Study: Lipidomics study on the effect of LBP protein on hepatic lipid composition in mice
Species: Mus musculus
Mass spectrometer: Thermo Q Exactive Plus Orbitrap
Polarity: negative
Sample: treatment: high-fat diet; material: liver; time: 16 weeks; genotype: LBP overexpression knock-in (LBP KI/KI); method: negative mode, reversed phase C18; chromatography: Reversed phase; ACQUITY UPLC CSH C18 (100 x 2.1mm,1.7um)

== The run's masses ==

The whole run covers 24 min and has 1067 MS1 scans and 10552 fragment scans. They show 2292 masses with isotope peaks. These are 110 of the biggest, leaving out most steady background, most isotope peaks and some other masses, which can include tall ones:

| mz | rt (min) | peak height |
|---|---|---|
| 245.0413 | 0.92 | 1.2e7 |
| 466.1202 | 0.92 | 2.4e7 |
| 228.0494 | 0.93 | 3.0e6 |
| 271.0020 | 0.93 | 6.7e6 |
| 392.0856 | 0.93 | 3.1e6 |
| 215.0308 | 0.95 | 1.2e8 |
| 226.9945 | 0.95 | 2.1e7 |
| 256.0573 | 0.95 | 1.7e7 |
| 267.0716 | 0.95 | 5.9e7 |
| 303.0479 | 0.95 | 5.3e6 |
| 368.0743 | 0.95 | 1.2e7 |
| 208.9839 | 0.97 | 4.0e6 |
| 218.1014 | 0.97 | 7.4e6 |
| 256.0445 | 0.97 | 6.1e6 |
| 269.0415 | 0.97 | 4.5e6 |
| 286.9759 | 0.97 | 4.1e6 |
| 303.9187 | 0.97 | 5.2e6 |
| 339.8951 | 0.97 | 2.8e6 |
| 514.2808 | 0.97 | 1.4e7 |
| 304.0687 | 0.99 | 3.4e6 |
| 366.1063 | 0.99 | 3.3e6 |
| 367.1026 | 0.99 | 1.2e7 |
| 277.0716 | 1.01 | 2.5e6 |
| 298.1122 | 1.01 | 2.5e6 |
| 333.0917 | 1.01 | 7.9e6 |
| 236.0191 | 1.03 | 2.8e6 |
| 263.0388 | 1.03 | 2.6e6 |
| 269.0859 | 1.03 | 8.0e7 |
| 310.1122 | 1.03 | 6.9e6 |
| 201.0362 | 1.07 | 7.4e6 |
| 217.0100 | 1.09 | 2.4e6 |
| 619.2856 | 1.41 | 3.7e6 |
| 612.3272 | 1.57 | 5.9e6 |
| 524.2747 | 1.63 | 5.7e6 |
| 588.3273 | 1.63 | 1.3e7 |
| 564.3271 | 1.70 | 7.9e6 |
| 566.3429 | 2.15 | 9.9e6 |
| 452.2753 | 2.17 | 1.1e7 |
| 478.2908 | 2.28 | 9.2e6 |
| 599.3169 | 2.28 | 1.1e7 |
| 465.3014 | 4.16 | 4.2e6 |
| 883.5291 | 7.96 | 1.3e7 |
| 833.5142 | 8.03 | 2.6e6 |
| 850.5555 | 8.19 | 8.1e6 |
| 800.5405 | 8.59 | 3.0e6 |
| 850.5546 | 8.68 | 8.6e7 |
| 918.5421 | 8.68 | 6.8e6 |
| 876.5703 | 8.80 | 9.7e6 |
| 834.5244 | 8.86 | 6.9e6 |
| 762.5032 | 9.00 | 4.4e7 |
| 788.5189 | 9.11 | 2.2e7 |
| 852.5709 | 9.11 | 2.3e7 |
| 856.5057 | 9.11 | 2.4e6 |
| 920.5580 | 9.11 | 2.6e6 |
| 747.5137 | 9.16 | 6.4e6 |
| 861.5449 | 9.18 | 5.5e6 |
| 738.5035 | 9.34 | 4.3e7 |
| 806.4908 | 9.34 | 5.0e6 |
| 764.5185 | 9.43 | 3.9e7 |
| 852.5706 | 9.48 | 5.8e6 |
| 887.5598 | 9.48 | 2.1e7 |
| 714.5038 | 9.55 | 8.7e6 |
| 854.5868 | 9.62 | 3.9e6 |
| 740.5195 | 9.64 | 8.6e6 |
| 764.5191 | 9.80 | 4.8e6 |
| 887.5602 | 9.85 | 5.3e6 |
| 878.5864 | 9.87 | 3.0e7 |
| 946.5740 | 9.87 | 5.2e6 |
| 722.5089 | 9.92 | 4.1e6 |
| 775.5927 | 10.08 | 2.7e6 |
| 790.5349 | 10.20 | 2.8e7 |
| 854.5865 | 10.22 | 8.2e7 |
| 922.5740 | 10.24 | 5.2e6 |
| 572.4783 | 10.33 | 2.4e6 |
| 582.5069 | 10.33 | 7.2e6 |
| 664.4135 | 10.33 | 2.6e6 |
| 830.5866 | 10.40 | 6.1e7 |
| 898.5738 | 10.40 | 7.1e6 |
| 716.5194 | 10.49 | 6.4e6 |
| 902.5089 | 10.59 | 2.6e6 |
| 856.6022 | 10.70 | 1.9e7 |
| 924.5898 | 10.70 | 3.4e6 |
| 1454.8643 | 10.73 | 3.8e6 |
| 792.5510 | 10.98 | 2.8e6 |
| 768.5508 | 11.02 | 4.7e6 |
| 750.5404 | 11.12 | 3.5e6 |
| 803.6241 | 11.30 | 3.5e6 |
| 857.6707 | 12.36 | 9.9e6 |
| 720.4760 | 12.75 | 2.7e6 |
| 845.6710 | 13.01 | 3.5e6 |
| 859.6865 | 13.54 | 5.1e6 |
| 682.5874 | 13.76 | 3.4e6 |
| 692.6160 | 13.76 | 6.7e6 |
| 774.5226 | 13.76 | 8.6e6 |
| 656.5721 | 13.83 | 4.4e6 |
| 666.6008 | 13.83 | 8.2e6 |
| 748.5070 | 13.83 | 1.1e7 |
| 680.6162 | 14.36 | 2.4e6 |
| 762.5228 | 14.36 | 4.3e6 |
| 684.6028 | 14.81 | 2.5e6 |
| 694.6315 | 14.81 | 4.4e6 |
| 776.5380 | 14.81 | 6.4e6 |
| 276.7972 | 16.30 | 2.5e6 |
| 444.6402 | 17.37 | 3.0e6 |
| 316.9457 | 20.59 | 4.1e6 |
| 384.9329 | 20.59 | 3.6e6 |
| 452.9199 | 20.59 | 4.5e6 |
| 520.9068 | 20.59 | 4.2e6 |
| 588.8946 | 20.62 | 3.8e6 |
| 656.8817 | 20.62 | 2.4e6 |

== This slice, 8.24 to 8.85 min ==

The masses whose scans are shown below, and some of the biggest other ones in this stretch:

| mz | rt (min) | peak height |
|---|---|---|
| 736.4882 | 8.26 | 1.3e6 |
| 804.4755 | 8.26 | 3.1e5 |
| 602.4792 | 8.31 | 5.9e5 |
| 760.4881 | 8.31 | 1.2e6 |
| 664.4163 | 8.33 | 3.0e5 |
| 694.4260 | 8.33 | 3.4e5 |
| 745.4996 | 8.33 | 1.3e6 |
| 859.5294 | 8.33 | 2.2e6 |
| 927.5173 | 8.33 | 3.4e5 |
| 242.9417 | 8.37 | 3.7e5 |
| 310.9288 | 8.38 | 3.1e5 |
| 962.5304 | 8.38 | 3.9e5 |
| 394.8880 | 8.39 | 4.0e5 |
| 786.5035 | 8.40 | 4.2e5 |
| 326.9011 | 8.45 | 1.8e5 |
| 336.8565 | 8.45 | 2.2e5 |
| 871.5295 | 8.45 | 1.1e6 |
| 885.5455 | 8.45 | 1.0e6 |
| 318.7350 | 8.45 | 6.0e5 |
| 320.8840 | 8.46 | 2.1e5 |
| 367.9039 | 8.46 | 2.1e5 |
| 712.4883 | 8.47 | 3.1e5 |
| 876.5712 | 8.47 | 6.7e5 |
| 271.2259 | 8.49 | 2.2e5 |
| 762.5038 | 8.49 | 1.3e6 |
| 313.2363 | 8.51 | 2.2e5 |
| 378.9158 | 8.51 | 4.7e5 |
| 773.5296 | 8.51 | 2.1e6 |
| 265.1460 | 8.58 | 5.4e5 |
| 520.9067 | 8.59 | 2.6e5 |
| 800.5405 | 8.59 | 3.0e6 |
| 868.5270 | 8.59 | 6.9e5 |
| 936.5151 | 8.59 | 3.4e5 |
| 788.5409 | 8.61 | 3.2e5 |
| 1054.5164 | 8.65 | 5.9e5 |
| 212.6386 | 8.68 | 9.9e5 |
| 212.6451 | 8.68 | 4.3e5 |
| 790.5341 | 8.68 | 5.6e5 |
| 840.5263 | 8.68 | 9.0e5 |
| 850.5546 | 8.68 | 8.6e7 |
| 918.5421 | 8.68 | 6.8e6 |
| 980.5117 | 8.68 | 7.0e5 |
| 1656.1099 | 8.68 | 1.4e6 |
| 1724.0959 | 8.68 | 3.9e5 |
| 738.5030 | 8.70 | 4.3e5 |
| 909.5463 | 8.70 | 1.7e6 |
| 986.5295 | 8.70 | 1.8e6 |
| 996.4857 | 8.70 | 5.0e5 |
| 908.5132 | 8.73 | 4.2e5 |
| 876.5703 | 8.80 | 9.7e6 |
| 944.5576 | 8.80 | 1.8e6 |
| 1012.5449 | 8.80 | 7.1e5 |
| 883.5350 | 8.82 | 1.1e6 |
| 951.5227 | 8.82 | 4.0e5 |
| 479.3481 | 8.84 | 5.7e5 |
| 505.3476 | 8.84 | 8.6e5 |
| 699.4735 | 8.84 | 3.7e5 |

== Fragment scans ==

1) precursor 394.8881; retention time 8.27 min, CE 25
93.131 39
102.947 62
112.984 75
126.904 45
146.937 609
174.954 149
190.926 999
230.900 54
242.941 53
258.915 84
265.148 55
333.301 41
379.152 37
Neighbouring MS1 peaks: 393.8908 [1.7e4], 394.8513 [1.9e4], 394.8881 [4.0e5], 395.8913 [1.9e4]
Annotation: Reads as inorganic or metal-containing ion. Estimated probability 0.80.

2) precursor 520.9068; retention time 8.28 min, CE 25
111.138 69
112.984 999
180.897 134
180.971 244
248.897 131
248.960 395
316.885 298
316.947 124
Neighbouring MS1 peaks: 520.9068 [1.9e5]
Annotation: Reads as inorganic or metal-containing ion. Estimated probability 0.80.

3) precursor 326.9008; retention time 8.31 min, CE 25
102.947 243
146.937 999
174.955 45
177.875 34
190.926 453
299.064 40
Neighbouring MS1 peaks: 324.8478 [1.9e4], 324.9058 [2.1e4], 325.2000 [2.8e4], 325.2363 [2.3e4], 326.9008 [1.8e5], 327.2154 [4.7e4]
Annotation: Reads as inorganic or metal-containing ion. Estimated probability 0.80.

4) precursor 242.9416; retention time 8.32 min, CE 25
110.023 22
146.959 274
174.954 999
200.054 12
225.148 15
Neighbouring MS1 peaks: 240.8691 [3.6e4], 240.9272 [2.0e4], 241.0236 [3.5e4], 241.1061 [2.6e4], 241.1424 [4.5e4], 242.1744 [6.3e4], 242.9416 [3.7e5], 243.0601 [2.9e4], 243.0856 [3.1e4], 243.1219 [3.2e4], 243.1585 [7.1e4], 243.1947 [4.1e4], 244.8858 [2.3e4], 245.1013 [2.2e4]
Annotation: Reads as inorganic or metal-containing ion. A better scan would help confirm this. Estimated probability 0.78.

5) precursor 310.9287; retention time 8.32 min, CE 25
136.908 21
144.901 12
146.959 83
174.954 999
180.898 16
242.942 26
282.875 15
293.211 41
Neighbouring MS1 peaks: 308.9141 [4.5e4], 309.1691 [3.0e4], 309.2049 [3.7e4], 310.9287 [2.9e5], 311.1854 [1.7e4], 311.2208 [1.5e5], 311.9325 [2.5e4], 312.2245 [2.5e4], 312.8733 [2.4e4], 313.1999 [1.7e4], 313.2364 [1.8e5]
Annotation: Reads as inorganic or metal-containing ion. Estimated probability 0.80.

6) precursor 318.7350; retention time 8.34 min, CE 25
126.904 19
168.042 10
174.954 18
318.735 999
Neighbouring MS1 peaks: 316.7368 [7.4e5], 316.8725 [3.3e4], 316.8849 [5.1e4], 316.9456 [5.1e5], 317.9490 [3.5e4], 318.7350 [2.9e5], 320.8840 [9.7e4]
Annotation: Reads as inorganic or metal-containing ion. A better scan would help confirm this. Estimated probability 0.78.

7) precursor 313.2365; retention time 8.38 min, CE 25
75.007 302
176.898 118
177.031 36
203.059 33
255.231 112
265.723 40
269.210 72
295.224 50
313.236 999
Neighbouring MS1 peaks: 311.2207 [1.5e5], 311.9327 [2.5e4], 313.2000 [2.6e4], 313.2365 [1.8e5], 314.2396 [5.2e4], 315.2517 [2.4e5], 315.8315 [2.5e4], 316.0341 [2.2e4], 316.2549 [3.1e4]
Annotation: Best ion formula, uncertain: C18H33O4-.

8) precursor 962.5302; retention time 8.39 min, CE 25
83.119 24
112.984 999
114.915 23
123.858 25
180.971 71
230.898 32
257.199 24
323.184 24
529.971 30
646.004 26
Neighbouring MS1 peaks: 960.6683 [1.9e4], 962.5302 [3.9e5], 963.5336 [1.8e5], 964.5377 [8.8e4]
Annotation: Best ion formula, uncertain: C49H82NNaO14P-. Another ion of the same compound would help confirm this. Estimated probability 0.82.
Assigned peaks:
112.984 C2H2NaO4-

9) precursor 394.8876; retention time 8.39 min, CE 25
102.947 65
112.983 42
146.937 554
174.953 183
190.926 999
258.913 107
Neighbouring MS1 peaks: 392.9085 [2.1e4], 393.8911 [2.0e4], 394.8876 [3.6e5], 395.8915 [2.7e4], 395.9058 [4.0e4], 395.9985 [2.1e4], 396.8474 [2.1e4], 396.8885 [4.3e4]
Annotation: Reads as inorganic or metal-containing ion. Estimated probability 0.80.

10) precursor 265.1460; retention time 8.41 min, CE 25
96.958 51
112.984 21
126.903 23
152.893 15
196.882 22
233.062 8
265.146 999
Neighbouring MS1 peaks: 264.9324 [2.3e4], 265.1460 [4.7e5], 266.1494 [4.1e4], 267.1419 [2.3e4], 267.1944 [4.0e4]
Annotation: Reads as inorganic or metal-containing ion. Estimated probability 0.80.

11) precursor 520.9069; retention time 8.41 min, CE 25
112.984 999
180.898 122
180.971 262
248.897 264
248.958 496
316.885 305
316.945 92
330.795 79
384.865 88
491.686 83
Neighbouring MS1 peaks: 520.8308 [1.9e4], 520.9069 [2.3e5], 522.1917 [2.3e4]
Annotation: Reads as inorganic or metal-containing ion. Estimated probability 0.80.

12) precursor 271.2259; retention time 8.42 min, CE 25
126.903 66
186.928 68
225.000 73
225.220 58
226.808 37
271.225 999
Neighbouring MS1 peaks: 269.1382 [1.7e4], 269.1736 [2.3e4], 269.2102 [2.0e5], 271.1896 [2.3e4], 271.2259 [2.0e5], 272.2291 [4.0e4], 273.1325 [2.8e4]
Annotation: Best ion formula, uncertain: C16H31O3-.

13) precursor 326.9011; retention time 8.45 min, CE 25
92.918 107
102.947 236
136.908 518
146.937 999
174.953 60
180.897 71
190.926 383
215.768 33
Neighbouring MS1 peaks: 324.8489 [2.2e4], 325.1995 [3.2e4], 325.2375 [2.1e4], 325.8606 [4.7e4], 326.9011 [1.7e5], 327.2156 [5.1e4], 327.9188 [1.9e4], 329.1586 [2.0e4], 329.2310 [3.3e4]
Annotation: Reads as inorganic or metal-containing ion. Estimated probability 0.80.

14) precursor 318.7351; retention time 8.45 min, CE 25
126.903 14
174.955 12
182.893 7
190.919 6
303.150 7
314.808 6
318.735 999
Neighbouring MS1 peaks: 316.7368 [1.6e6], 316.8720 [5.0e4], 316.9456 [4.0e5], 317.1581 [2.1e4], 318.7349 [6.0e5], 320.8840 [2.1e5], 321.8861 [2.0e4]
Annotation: Reads as inorganic or metal-containing ion. Estimated probability 0.65.

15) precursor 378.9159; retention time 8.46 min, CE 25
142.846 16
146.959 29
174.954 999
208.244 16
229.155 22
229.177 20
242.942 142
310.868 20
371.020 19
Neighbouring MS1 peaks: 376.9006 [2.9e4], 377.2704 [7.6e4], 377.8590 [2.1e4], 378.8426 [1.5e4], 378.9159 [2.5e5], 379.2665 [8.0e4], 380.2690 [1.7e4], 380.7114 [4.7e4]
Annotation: Reads as inorganic or metal-containing ion. Estimated probability 0.80.

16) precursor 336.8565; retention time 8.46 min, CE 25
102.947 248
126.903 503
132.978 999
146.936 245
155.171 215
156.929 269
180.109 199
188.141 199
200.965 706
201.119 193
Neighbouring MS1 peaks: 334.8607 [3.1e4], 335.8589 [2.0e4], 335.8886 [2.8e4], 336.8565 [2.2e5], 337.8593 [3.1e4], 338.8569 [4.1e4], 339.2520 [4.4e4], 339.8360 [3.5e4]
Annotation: Reads as inorganic or metal-containing ion. Estimated probability 0.80.

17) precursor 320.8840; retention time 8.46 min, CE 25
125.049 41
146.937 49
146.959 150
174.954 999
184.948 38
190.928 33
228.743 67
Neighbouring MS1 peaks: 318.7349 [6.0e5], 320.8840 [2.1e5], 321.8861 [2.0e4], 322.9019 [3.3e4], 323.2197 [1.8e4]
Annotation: Reads as inorganic or metal-containing ion. Estimated probability 0.80.

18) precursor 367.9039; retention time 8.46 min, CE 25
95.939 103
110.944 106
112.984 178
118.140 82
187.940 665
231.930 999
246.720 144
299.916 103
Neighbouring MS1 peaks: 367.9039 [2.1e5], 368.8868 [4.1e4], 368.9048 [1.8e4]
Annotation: Reads as inorganic or metal-containing ion. Estimated probability 0.80.

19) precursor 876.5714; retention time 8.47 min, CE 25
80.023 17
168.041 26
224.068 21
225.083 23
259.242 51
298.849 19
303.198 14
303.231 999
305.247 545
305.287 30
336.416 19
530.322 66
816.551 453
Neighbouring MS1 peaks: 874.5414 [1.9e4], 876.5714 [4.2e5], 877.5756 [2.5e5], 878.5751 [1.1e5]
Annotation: [M+HCOO]- of PC 20:3_20:4, C48H82NO8P (rule-based lipid annotation).
Assigned peaks:
259.242 C19H31-
303.231 C20H31O2-
305.247 C20H33O2-
530.322 C27H49NO7P-
816.551 C47H79NO8P-

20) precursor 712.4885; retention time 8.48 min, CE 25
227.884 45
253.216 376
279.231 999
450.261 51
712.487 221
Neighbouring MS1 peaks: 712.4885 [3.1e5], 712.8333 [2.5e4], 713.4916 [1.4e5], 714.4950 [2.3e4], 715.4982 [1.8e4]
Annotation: Likely formula C39H72NO8P ([M-H]-, ion C39H71NO8P-). Estimated probability 1.00.
Assigned peaks:
253.216 C16H29O2-
279.231 C18H31O2-
712.487 C39H71NO8P- (precursor)

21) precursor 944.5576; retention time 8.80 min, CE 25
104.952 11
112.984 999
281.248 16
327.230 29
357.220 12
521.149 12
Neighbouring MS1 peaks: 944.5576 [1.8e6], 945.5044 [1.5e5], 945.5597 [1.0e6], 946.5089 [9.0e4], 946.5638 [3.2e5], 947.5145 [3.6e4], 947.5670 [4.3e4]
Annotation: Composition C50H84NNaO12P-; not identified further. Another ion of the same compound would help confirm this. Estimated probability 0.97.
Assigned peaks:
112.984 C2H2NaO4-

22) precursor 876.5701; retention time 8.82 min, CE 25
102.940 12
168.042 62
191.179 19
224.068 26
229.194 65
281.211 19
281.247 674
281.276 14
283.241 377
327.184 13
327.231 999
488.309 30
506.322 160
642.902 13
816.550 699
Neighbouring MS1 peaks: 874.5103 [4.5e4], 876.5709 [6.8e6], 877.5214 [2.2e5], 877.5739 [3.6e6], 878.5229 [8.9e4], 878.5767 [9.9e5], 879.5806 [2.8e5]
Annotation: Lipid: PC 18:1_22:6 (C48H82NO8P, [M+HCOO]-).
Assigned peaks:
168.042 C4H11NO4P-
229.194 C17H25-
281.247 C18H33O2-
283.241 C21H31-
327.231 C22H31O2-
816.550 C47H79NO8P-

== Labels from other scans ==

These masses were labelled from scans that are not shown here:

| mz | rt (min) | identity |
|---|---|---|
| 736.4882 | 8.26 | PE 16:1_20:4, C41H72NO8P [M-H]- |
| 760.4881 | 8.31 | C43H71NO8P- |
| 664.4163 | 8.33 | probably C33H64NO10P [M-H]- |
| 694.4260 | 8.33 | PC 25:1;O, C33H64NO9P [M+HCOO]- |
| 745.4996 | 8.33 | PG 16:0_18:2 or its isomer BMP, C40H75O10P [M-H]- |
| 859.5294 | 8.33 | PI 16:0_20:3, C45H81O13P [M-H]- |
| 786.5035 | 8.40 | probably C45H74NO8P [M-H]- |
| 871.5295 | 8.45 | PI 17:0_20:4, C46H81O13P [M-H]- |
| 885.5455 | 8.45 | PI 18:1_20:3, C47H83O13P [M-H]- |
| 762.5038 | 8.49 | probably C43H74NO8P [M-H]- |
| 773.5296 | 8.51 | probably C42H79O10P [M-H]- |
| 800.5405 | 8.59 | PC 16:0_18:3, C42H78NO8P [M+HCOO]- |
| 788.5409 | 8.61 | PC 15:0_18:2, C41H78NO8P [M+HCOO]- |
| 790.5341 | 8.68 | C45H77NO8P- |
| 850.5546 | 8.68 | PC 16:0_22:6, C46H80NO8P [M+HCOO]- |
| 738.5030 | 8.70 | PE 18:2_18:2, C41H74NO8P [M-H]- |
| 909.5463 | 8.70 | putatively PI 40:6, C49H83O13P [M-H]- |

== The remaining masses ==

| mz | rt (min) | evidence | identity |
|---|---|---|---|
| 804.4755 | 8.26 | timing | probably [M-H+HCOONa]- of the molecule that gives 736.4882 (PE 16:1_20:4) |
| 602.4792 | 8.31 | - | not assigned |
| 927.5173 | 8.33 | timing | probably [M-H+HCOONa]- of the molecule that gives 859.5294 (PI 16:0_20:3) |
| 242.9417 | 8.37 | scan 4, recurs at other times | probably an inorganic or metal-containing ion (perhaps background, or a peak's tail) |
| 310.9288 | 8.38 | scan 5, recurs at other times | probably an inorganic or metal-containing ion (perhaps background, or a peak's tail) |
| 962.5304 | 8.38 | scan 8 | tentatively C49H82NNaO14P- |
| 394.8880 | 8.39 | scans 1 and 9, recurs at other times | probably an inorganic or metal-containing ion (perhaps background, or a peak's tail) |
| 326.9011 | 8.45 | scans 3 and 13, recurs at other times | probably an inorganic or metal-containing ion (perhaps background, or a peak's tail) |
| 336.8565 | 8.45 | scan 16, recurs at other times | probably an inorganic or metal-containing ion (perhaps background, or a peak's tail) |
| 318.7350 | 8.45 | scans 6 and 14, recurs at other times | probably an inorganic or metal-containing ion (perhaps background, or a peak's tail) |
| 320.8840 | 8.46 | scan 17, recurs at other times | probably an inorganic or metal-containing ion (perhaps background, or a peak's tail) |
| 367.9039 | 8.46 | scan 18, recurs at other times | probably an inorganic or metal-containing ion (perhaps background, or a peak's tail) |
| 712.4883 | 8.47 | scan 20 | probably C39H72NO8P [M-H]- |
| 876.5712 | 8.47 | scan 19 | PC 20:3_20:4, C48H82NO8P [M+HCOO]- |
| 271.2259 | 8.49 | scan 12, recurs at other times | tentatively C16H31O3- (perhaps background, or a peak's tail) |
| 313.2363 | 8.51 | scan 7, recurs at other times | tentatively C18H33O4- (perhaps background, or a peak's tail) |
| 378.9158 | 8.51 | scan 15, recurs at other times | probably an inorganic or metal-containing ion (perhaps background, or a peak's tail) |
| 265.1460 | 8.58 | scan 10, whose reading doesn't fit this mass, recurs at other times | not assigned (perhaps background, or a peak's tail) |
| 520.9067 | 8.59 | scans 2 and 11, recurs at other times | probably an inorganic or metal-containing ion (perhaps background, or a peak's tail) |
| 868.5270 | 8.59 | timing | probably [M+HCOO+HCOONa]- of the molecule that gives 800.5405 (PC 16:0_18:3) |
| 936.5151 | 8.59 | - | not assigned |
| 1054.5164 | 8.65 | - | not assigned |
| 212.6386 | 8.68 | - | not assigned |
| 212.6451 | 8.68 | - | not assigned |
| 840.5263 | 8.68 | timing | probably [M+Cl]- of the molecule that gives 850.5546 (PC 16:0_22:6) |
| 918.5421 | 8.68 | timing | probably [M+HCOO+HCOONa]- of the molecule that gives 850.5546 (PC 16:0_22:6) |
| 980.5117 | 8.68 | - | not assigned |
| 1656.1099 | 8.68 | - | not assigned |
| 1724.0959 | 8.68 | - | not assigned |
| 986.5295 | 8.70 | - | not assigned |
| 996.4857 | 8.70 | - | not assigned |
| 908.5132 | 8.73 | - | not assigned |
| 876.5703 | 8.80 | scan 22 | PC 18:1_22:6, C48H82NO8P [M+HCOO]- |
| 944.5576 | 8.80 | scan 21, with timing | probably [M+HCOO+HCOONa]- of the molecule that gives 876.5703 (PC 18:1_22:6) |
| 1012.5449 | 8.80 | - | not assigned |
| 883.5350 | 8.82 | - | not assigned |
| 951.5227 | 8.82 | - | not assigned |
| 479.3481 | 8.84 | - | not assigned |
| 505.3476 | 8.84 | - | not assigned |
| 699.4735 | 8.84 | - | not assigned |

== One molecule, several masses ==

- At 8.26 min, 2 masses probably come from one molecule, PE 16:1_20:4 (C41H72NO8P): 736.4882 [M-H]- and 804.4755 [M-H+HCOONa]-.
- At 8.33 min, 2 masses probably come from one molecule, PI 16:0_20:3 (C45H81O13P): 859.5294 [M-H]- and 927.5173 [M-H+HCOONa]-.
- At 8.59 min, 2 masses probably come from one molecule, PC 16:0_18:3 (C42H78NO8P): 800.5405 [M+HCOO]- and 868.5270 [M+HCOO+HCOONa]-.
- At 8.68 min, 3 masses probably come from one molecule, PC 16:0_22:6 (C46H80NO8P): 850.5546 [M+HCOO]-, 840.5263 [M+Cl]- and 918.5421 [M+HCOO+HCOONa]-.
- At 8.80 min, 2 masses probably come from one molecule, PC 18:1_22:6 (C48H82NO8P): 876.5703 [M+HCOO]- and 944.5576 [M+HCOO+HCOONa]-.